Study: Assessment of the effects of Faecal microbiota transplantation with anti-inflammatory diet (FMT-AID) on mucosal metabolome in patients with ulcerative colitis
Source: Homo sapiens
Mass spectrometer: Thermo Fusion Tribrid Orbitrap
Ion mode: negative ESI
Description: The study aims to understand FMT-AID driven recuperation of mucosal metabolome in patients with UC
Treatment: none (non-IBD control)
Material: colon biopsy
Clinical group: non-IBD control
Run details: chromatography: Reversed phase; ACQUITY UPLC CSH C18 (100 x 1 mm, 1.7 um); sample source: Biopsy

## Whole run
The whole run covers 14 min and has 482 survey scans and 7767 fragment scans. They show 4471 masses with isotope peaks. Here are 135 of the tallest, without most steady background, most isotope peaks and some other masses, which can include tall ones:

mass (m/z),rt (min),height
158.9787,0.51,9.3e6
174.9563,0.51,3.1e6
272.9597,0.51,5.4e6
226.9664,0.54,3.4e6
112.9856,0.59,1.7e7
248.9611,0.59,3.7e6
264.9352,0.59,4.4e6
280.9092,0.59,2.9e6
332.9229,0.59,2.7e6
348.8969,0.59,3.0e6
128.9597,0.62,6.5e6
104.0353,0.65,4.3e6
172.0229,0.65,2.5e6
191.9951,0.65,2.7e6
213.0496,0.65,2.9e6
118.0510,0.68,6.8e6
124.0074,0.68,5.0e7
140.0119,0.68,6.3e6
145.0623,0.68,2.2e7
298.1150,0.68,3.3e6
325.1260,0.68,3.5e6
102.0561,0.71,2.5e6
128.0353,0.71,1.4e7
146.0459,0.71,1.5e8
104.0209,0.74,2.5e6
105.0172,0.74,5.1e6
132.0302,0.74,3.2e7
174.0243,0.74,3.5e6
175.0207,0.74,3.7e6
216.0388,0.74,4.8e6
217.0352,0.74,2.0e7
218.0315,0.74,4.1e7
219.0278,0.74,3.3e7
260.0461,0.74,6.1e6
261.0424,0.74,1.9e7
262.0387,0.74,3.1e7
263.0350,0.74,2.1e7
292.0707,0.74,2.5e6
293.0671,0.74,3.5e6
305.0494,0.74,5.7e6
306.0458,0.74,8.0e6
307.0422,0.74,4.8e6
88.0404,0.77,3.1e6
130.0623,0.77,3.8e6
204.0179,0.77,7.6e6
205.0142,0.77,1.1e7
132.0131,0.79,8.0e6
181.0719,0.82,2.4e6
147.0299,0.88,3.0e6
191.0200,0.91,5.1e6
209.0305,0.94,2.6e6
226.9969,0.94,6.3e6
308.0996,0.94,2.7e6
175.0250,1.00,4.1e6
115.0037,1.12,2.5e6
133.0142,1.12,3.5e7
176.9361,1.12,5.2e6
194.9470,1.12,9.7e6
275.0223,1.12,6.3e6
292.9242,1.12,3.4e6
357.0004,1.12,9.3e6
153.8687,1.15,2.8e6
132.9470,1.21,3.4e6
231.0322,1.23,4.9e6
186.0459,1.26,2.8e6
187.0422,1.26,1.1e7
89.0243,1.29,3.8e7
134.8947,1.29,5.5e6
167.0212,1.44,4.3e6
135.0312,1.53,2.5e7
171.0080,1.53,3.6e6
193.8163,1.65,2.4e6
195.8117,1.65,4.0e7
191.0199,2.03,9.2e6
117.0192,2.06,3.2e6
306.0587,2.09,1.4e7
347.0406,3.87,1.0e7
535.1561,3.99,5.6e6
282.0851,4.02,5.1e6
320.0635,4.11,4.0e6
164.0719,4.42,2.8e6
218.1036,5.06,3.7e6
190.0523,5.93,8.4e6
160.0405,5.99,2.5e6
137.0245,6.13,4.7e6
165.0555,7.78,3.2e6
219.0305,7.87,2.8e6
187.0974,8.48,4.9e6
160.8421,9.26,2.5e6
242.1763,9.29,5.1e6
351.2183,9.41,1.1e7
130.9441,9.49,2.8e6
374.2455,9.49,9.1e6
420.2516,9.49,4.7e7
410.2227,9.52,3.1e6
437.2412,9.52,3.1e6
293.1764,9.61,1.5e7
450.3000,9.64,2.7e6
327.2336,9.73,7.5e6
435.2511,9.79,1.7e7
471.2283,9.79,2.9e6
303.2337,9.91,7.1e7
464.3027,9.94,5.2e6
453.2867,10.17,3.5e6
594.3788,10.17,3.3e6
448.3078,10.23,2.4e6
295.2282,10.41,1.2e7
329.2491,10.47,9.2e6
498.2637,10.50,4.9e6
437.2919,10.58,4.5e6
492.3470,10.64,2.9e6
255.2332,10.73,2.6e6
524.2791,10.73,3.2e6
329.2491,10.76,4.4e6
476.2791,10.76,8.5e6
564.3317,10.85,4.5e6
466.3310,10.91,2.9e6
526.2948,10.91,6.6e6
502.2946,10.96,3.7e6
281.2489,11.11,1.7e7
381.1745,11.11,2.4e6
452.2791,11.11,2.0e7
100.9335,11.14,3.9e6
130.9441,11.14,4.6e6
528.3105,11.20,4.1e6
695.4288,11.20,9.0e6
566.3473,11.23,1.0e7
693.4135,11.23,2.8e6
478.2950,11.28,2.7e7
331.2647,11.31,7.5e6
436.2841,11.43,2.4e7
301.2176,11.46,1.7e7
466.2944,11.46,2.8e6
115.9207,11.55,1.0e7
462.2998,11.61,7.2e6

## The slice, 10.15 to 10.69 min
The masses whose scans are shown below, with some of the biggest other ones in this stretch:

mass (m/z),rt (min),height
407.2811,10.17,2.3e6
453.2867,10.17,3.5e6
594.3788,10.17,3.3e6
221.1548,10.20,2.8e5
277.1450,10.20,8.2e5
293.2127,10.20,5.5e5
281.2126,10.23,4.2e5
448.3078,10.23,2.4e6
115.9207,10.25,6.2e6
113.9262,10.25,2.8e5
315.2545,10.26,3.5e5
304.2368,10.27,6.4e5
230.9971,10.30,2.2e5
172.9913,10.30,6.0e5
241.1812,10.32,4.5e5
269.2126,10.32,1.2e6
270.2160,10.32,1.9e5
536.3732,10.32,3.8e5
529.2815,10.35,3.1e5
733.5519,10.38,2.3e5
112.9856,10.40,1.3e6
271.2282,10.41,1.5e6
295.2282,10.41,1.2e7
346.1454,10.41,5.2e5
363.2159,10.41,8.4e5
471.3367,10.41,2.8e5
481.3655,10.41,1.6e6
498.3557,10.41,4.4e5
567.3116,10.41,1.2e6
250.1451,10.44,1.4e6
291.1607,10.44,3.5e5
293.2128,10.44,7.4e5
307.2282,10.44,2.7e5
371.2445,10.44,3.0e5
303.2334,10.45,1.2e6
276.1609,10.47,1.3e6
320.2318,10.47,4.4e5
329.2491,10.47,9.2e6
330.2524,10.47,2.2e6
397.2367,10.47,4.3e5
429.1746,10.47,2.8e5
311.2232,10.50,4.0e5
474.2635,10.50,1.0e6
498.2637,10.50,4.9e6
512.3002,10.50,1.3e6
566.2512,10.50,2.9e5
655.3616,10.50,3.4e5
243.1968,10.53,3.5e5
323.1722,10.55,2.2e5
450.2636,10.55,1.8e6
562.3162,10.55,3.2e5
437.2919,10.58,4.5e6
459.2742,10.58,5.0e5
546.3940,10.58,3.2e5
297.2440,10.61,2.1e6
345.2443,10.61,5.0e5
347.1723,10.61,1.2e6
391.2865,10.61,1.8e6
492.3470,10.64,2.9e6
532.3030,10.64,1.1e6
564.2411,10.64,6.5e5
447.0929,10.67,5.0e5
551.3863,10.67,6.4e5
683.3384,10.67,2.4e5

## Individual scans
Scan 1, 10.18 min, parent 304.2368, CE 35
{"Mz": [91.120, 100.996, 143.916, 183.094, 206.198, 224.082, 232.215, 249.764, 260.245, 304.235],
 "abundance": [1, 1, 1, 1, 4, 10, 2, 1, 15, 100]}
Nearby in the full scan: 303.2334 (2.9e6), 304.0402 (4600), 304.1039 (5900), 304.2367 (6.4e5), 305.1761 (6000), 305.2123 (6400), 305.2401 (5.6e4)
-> Ion formula C20H31O2-; adduct and structure open. What was isolated is the M+1 isotope of that ion.

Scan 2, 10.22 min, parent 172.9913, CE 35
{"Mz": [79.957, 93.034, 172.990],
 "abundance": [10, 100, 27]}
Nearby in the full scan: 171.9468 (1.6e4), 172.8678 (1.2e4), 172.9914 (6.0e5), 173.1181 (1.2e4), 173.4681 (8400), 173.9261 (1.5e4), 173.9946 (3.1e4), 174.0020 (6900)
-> Tentatively Phenylsulfate, O=S(=O)(O)Oc1ccccc1 or a related isomer (C6H6O4S, [M-H]-). Estimated probability 0.64. Likely class: Organic sulfuric acids and derivatives.
Fragment ions:
- 172.990: precursor
- 93.034: C6H5O- (loss of SO3)
Ranked candidates for C6H6O4S [M-H]-:
- Phenylsulfate, O=S(=O)(O)Oc1ccccc1: 0.45
- not listed: 0.55

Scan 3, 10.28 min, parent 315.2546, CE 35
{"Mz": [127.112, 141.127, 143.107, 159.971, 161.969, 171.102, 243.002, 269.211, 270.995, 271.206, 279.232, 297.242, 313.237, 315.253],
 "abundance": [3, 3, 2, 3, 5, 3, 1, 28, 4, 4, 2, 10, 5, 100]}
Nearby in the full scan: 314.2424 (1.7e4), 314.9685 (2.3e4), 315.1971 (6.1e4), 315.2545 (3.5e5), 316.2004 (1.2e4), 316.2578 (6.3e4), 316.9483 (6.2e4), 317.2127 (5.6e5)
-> Ion formula C18H35O4-; adduct and structure open. Estimated probability 1.00. Likely class: Fatty Acyls. Possibly formed in the source.
Fragment ions:
- 315.253: precursor
- 297.242: C18H33O3- (loss of H2O)
- 279.232: C18H31O2- (loss of 2 H2O)
- 269.211: C16H29O3- (loss of C2H6O)
- 171.102: C9H15O3-
- 143.107: C8H15O2-
- 141.127: C9H17O-
- 127.112: C8H15O-

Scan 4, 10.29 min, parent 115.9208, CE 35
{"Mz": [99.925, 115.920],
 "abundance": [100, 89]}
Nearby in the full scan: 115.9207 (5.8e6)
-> Likely inorganic or metal-containing ion. A better scan would help confirm this. Estimated probability 0.78.

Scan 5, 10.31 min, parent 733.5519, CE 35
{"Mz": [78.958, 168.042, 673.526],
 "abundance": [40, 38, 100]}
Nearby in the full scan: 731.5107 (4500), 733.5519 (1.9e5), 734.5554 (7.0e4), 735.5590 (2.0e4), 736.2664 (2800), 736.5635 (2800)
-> [M+HCOO]- of SM 33:1;O2, C38H77N2O6P. Estimated probability 0.98.
Fragment ions:
- 673.526: C37H74N2O6P- (loss of C2H4O2)
- 168.042: C4H11NO4P-
- 78.958: O3P-

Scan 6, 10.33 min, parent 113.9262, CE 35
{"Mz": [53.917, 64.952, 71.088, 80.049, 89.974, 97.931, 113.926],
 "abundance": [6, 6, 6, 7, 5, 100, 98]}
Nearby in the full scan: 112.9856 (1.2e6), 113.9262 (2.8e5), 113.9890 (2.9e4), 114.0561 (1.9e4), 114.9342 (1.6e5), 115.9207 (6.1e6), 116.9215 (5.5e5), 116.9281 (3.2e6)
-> Likely inorganic or metal-containing ion. Estimated probability 0.65.

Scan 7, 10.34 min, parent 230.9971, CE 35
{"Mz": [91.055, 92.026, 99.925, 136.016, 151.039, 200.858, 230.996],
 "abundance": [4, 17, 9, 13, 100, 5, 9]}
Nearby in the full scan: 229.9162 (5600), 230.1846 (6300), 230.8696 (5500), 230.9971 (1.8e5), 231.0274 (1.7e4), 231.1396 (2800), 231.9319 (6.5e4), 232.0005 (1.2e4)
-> C8H7O6S-; most likely C8H8O6S as [M-H]-. No structure assigned. Estimated probability 0.99.
Fragment ions:
- 230.996: precursor
- 151.039: C8H7O3- (loss of SO3)
- 136.016: C7H4O3-•
- 92.026: C6H4O-•
- 91.055: C7H7-
Ranked candidates for C8H8O6S [M-H]-:
- methyl-4-hydroxybenzoate O-sulfate, COC(=O)c1ccc(OS(=O)(=O)O)cc1: 0.49
- Vanillin-4-sulfate, COc1cc(C=O)ccc1OS(=O)(=O)O: 0.04
- COC(=O)c1cccc(OS(=O)(=O)O)c1 (in silico): 0.03
- not listed: 0.44

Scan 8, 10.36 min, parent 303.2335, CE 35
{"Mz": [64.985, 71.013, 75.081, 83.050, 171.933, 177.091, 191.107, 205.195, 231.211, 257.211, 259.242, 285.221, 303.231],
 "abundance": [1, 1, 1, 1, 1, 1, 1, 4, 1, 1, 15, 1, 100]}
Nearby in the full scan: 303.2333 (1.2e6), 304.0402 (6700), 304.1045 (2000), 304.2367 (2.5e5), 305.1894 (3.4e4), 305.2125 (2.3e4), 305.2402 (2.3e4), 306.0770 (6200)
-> Ion formula C20H31O2-; adduct and structure open. Estimated probability 1.00. Likely class: Fatty Acyls.
Fragment ions:
- 303.231: precursor
- 285.221: C20H29O- (loss of H2O)
- 259.242: C19H31- (loss of CO2)
- 231.211: C17H27- (loss of C3H4O2)
- 205.195: C15H25- (loss of C5H6O2)
- 191.107: C12H15O2-
- 177.091: C11H13O2-
- 83.050: C5H7O-
- 75.081: C4H11O-
- 71.013: C3H3O2-

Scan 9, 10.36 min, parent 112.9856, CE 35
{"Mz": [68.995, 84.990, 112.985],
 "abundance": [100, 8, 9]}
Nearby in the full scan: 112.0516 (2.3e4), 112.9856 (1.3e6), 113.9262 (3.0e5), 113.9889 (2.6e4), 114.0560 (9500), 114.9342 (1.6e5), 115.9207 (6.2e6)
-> C2F3O2-; most likely C2HF3O2 as [M-H]-. No structure assigned. Estimated probability 0.98. Likely class: Carboxylic acids and derivatives.
Fragment ions:
- 112.985: precursor
- 84.990: CF3O- (loss of CO)
- 68.995: CF3- (loss of CO2)
Ranked candidates for C2HF3O2 [M-H]-:
- Trifluoroacetic acid, O=C(O)C(F)(F)F: 0.49
- 2,2-difluoro-2-hydroxyacetyl fluoride, O=C(F)C(O)(F)F: 0.14
- difluoromethyl carbonofluoridate, O=C(F)OC(F)F: 0.03
- not listed: 0.34

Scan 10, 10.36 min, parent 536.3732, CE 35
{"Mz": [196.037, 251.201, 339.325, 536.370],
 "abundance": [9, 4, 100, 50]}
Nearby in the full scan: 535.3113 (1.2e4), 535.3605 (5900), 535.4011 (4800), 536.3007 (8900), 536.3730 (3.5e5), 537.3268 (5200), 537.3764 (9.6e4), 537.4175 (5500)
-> Fragments are those of a lysophosphatidylethanolamine. Mass fits LPE 22:0, C27H56NO7P, as [M-H]-.
Fragment ions:
- 536.370: precursor
- 339.325: C22H43O2-
- 251.201: C16H27O2-
- 196.037: C5H11NO5P-

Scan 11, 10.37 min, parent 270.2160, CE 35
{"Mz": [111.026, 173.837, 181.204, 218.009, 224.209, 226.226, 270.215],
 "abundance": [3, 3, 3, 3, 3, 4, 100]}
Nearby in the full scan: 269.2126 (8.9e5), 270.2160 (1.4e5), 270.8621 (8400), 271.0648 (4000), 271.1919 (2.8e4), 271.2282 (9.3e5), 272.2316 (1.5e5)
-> Ion formula C16H29O3-; adduct and structure open. What was isolated is the M+1 isotope of that ion.

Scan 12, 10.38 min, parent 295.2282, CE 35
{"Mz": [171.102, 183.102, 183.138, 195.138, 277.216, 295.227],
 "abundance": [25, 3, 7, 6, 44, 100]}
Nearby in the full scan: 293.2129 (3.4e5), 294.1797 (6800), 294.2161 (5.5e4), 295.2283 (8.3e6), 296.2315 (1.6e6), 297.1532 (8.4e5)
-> Ion formula C18H31O3-; adduct and structure open. Estimated probability 1.00. Likely class: Fatty Acyls.
Fragment ions:
- 295.227: precursor
- 277.216: C18H29O2- (loss of H2O)
- 195.138: C12H19O2-
- 183.138: C11H19O2-
- 183.102: C10H15O3-
- 171.102: C9H15O3-

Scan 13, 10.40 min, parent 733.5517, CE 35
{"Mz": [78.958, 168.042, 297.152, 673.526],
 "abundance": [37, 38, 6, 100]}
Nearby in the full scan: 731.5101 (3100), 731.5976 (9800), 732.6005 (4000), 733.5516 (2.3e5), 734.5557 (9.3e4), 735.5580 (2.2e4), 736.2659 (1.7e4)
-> SM 33:1;O2, C38H77N2O6P, [M+HCOO]-; sphingomyelin by its class-specific fragments.
Fragment ions:
- 673.526: C37H74N2O6P- (loss of C2H4O2)
- 168.042: C4H11NO4P-
- 78.958: O3P-

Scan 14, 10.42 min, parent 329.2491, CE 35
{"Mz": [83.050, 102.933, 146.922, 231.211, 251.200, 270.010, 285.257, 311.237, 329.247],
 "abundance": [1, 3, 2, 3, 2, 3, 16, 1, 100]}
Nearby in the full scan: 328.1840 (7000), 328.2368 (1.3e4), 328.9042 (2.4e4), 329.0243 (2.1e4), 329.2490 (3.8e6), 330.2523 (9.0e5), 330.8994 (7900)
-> Ion formula C22H33O2-; adduct and structure open. Estimated probability 1.00. Likely class: Fatty Acyls.
Fragment ions:
- 329.247: precursor
- 311.237: C22H31O- (loss of H2O)
- 285.257: C21H33- (loss of CO2)
- 251.200: C16H27O2- (loss of C6H6)
- 231.211: C17H27- (loss of C5H6O2)
- 83.050: C5H7O-

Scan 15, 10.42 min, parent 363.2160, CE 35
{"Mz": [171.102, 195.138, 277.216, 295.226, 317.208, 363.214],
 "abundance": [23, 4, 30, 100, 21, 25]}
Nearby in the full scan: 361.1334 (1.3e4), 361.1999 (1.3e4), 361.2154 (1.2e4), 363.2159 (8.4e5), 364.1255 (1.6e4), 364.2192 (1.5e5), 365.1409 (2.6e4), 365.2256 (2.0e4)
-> Ion formula C19H32NaO5-; adduct and structure open. Estimated probability 0.98. Likely class: Fatty Acyls. This ion alone may not settle the call.
Fragment ions:
- 363.214: precursor
- 317.208: C18H30NaO3- (loss of CH2O2)
- 295.226: C18H31O3- (loss of CHNaO2)
- 277.216: C18H29O2- (loss of CH3NaO3)
- 195.138: C12H19O2-
- 171.102: C9H15O3-

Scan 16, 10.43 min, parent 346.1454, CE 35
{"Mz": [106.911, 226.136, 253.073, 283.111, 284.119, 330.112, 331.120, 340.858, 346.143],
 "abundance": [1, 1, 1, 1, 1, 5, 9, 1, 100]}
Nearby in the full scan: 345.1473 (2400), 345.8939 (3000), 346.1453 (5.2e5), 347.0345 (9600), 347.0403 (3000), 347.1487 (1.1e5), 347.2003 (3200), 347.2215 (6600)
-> Ion formula C22H20NO3-; adduct and structure open. Estimated probability 0.93.
Fragment ions:
- 346.143: precursor
- 331.120: C21H17NO3-•
- 330.112: C21H16NO3- (loss of CH4)
- 284.119: C21H16O-•
- 283.111: C21H15O- (loss of CH5NO2)
- 253.073: C15H11NO3-•

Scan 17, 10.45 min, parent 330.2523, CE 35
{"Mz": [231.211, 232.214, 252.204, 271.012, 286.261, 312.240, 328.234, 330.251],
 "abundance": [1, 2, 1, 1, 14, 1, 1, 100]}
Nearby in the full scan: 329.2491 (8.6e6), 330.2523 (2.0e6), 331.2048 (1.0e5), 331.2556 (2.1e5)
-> Tentative composition C22H33O2-. What was isolated is the M+1 isotope of that ion.

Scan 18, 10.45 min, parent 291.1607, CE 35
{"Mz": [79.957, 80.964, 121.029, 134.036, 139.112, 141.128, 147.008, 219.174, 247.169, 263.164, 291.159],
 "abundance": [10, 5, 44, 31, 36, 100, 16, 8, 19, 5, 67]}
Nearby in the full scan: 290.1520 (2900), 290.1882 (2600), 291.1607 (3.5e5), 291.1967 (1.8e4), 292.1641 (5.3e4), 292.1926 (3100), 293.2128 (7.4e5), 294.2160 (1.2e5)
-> Ion formula C17H23O4-; adduct and structure open. Estimated probability 1.00. Likely class: Benzene and substituted derivatives.
Fragment ions:
- 291.159: precursor
- 263.164: C16H23O3- (loss of CO)
- 247.169: C16H23O2- (loss of CO2)
- 219.174: C15H23O- (loss of C2O3)
- 141.128: C9H17O-
- 139.112: C9H15O-
- 134.036: C8H6O2-•
- 121.029: C7H5O2-

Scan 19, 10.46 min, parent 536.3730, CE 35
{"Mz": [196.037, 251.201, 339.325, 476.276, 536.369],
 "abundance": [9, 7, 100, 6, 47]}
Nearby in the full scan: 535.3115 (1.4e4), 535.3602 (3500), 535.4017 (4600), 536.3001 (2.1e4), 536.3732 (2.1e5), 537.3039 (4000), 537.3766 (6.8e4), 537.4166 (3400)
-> Level 3: LPE 22:0 | C27H56NO7P | [M-H]-.
Fragment ions:
- 536.369: precursor
- 339.325: C22H43O2-
- 251.201: C16H27O2-
- 196.037: C5H11NO5P-

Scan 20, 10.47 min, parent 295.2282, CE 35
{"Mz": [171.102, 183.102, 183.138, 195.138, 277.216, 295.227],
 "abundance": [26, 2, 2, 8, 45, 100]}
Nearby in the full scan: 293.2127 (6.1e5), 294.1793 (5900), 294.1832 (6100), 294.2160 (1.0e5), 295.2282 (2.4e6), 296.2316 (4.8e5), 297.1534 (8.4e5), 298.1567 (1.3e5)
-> Ion formula C18H31O3-; adduct and structure open. Estimated probability 1.00. Likely class: Fatty Acyls.
Fragment ions:
- 295.227: precursor
- 277.216: C18H29O2- (loss of H2O)
- 195.138: C12H19O2-
- 183.138: C11H19O2-
- 183.102: C10H15O3-
- 171.102: C9H15O3-

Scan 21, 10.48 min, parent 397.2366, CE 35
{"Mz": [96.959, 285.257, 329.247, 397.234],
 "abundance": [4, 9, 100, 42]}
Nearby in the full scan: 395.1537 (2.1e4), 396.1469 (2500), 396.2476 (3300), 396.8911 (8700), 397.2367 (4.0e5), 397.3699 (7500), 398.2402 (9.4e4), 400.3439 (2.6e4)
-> Likely the lipid FA 22:5 (C22H34O2, [M-H+HCOONa]-). This ion alone may not settle the call. Estimated probability 0.70.
Fragment ions:
- 397.234: precursor
- 329.247: C22H33O2- (loss of CHNaO2)
- 285.257: C21H33-

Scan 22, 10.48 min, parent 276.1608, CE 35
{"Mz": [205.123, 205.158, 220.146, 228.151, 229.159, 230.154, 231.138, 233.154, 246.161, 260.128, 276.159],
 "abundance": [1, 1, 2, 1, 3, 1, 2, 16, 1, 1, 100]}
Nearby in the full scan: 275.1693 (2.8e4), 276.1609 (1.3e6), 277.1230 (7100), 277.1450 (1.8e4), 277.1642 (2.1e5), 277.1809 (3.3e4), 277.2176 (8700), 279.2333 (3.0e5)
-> Likely 2,6-ditert-butyl-4-[(E)-2-nitroethenyl]phenol, CC(C)(C)c1cc(C=C[N+](=O)[O-])cc(C(C)(C)C)c1O (C16H23NO3, [M-H]-). Estimated probability 0.74. Likely class: Benzene and substituted derivatives.
Fragment ions:
- 276.159: precursor
- 260.128: C15H18NO3- (loss of CH4)
- 233.154: C15H21O2- (loss of HNCO)
- 231.138: C15H19O2- (loss of CH3NO)
- 230.154: C15H20NO- (loss of CH2O2)
- 220.146: C14H20O2-•
- 205.158: C14H21O- (*c1cc(C(C)(C)C)c(O)c(C(C)(C)C)c1)
- 205.123: C13H17O2- (loss of C3H5NO)
Ranked candidates for C16H23NO3 [M-H]-:
- 2,6-ditert-butyl-4-[(E)-2-nitroethenyl]phenol, CC(C)(C)c1cc(C=C[N+](=O)[O-])cc(C(C)(C)C)c1O: 0.74
- not listed: 0.26

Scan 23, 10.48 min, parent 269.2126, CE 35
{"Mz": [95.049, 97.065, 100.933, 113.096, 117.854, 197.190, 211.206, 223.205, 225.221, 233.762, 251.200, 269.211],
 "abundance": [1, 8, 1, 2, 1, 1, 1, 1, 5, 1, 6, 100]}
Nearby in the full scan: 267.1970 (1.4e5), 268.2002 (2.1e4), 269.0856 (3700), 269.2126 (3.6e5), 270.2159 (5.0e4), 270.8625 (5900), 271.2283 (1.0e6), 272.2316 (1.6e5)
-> Ion formula C16H29O3-; adduct and structure open. Estimated probability 1.00. Likely class: Fatty Acyls.
Fragment ions:
- 269.211: precursor
- 251.200: C16H27O2- (loss of H2O)
- 225.221: C15H29O- (loss of CO2)
- 223.205: C15H27O- (loss of CH2O2)
- 211.206: C14H27O- (loss of C2H2O2)
- 197.190: C13H25O- (loss of C3H4O2)
- 113.096: C7H13O-
- 97.065: C6H9O-
- 95.049: C6H7O-

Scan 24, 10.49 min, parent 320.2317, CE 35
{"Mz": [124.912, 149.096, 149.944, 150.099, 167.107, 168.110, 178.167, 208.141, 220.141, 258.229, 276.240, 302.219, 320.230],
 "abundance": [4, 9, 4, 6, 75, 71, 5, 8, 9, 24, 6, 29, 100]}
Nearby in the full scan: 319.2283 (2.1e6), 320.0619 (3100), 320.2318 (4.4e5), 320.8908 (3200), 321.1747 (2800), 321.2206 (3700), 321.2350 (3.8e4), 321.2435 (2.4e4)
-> Ion formula C20H31O3-; adduct and structure open. What was isolated is the M+1 isotope of that ion.

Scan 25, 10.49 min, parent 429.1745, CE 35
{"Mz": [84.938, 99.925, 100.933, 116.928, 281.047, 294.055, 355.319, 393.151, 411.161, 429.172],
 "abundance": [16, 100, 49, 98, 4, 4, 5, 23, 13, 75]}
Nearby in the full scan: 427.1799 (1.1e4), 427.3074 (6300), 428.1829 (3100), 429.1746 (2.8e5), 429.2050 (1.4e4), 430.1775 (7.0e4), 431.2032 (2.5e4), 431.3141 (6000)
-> Neutral losses: H2O to 411.161, 2 H2O to 393.151. Formula: undetermined. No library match.

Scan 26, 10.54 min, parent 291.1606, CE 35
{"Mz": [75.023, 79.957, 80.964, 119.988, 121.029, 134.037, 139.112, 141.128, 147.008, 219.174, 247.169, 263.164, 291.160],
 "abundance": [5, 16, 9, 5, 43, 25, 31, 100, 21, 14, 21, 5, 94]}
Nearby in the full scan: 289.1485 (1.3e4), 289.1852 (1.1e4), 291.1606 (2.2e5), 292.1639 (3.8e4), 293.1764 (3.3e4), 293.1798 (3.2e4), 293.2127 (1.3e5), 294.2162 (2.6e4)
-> Ion formula C17H23O4-; adduct and structure open. Estimated probability 1.00. Likely class: Benzene and substituted derivatives.
Fragment ions:
- 291.160: precursor
- 263.164: C16H23O3- (loss of CO)
- 247.169: C16H23O2- (loss of CO2)
- 219.174: C15H23O- (loss of C2O3)
- 141.128: C9H17O-
- 139.112: C9H15O-
- 134.037: C8H6O2-•
- 121.029: C7H5O2-

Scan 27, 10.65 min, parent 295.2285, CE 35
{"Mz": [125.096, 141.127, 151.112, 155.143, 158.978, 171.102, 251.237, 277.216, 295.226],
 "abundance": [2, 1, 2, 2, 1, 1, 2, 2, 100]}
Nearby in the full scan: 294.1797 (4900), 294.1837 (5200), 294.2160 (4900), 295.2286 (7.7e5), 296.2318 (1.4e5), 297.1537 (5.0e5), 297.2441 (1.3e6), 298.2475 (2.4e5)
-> C18H31O3-; most likely C18H32O3 as [M-H]-. No structure assigned. Estimated probability 0.93. Likely class: Fatty Acyls.
Fragment ions:
- 295.226: precursor
- 277.216: C18H29O2- (loss of H2O)
- 251.237: C17H31O- (loss of CO2)
- 171.102: C9H15O3-
- 155.143: C10H19O-
- 151.112: C10H15O-
- 141.127: C9H17O-
- 125.096: C8H13O-

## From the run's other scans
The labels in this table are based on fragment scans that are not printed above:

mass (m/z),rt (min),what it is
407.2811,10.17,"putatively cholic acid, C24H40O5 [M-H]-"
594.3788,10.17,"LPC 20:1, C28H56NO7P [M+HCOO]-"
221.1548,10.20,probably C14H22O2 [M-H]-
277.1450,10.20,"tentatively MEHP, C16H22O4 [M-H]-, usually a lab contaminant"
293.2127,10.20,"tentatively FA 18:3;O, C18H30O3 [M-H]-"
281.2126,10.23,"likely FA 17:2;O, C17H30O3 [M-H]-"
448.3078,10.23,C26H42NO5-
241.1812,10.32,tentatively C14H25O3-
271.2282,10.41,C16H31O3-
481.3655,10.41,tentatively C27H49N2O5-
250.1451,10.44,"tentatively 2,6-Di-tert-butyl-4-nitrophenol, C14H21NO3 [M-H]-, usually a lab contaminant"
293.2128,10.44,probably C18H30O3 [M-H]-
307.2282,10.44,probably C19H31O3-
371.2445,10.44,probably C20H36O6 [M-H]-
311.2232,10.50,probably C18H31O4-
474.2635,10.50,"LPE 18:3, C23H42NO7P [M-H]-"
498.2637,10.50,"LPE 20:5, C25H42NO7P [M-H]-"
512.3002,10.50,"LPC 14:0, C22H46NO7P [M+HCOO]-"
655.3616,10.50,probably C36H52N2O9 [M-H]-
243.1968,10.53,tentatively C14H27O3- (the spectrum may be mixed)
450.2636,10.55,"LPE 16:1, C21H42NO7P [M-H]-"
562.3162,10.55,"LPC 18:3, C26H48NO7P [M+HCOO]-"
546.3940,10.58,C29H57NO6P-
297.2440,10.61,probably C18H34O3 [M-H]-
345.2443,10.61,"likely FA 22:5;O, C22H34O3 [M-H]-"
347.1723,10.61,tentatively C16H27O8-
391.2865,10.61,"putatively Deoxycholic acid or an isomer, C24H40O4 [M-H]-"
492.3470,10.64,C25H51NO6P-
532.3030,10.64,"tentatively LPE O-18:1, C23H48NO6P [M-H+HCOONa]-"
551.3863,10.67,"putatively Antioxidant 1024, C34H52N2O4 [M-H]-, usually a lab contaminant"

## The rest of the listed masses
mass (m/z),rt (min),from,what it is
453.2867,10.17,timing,probably [M+HCOO]- of the molecule that gives 407.2811 (putatively cholic acid)
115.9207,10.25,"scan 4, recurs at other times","probably an inorganic or metal-containing ion (perhaps background, or a peak's tail)"
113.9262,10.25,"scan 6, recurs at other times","probably an inorganic or metal-containing ion (perhaps background, or a peak's tail)"
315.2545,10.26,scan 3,C18H35O4-
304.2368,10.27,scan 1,perhaps an isotope peak of C20H31O2-
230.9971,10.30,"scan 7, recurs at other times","probably C8H8O6S [M-H]- (perhaps background, or a peak's tail)"
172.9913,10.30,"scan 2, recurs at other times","tentatively Phenylsulfate or an isomer, C6H6O4S [M-H]- (perhaps background, or a peak's tail)"
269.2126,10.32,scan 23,C16H29O3-
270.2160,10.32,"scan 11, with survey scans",probably an isotope peak of 269.2126
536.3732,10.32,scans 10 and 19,"LPE 22:0, C27H56NO7P [M-H]-"
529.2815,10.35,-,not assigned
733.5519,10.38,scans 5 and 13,"SM 33:1;O2, C38H77N2O6P [M+HCOO]-"
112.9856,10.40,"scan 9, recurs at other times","probably C2HF3O2 [M-H]- (perhaps background, or a peak's tail)"
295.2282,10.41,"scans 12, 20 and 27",probably C18H32O3 [M-H]-
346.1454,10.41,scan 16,C22H20NO3-
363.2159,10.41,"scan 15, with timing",probably [M-H+HCOONa]- of the molecule that gives 295.2282 (C18H32O3)
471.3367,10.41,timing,probably [M+Cl]- of the molecule that gives 481.3655 (tentatively C26H48N2O3)
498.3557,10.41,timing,probably [M+NO3]- of the molecule that gives 481.3655 (tentatively C26H48N2O3)
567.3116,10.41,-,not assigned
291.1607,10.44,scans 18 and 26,C17H23O4-
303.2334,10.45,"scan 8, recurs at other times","C20H31O2- (perhaps background, or a peak's tail)"
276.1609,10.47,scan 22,"likely 2,6-ditert-butyl-4-[(E)-2-nitroethenyl]phenol, C16H23NO3 [M-H]-, usually a lab contaminant"
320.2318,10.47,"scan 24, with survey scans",probably an isotope peak of 319.2283
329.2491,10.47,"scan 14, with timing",probably [M-H]- of the molecule that gives 397.2367 (likely FA 22:5)
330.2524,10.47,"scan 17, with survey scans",probably an isotope peak of 329.2491
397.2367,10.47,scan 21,"likely FA 22:5, C22H34O2 [M-H+HCOONa]-"
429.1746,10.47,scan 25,not assigned
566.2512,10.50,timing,probably [M-H+HCOONa]- of the molecule that gives 498.2637 (LPE 20:5)
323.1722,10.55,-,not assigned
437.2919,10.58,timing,probably [M+HCOO]- of the molecule that gives 391.2865 (putatively Deoxycholic acid or an isomer)
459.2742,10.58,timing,probably [M-H+HCOONa]- of the molecule that gives 391.2865 (putatively Deoxycholic acid or an isomer)
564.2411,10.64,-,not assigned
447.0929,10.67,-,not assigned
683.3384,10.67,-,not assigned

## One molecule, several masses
- At 10.17 min, 2 masses probably come from one molecule, putatively cholic acid (C24H40O5): 407.2811 [M-H]- and 453.2867 [M+HCOO]-.
- At 10.41 min, 2 masses probably come from one molecule, C18H32O3: 295.2282 [M-H]- and 363.2159 [M-H+HCOONa]-.
- At 10.41 min, 3 masses probably come from one molecule, C26H48N2O3: 481.3655 [M+HCOO]-, 471.3367 [M+Cl]- and 498.3557 [M+NO3]-.
- At 10.47 min, 2 masses probably come from one molecule, likely FA 22:5 (C22H34O2): 397.2367 [M-H+HCOONa]- and 329.2491 [M-H]-.
- At 10.50 min, 2 masses probably come from one molecule, LPE 20:5 (C25H42NO7P): 498.2637 [M-H]- and 566.2512 [M-H+HCOONa]-.
- At 10.61 min, 3 masses probably come from one molecule, putatively Deoxycholic acid or an isomer (C24H40O4): 391.2865 [M-H]-, 437.2919 [M+HCOO]- and 459.2742 [M-H+HCOONa]-.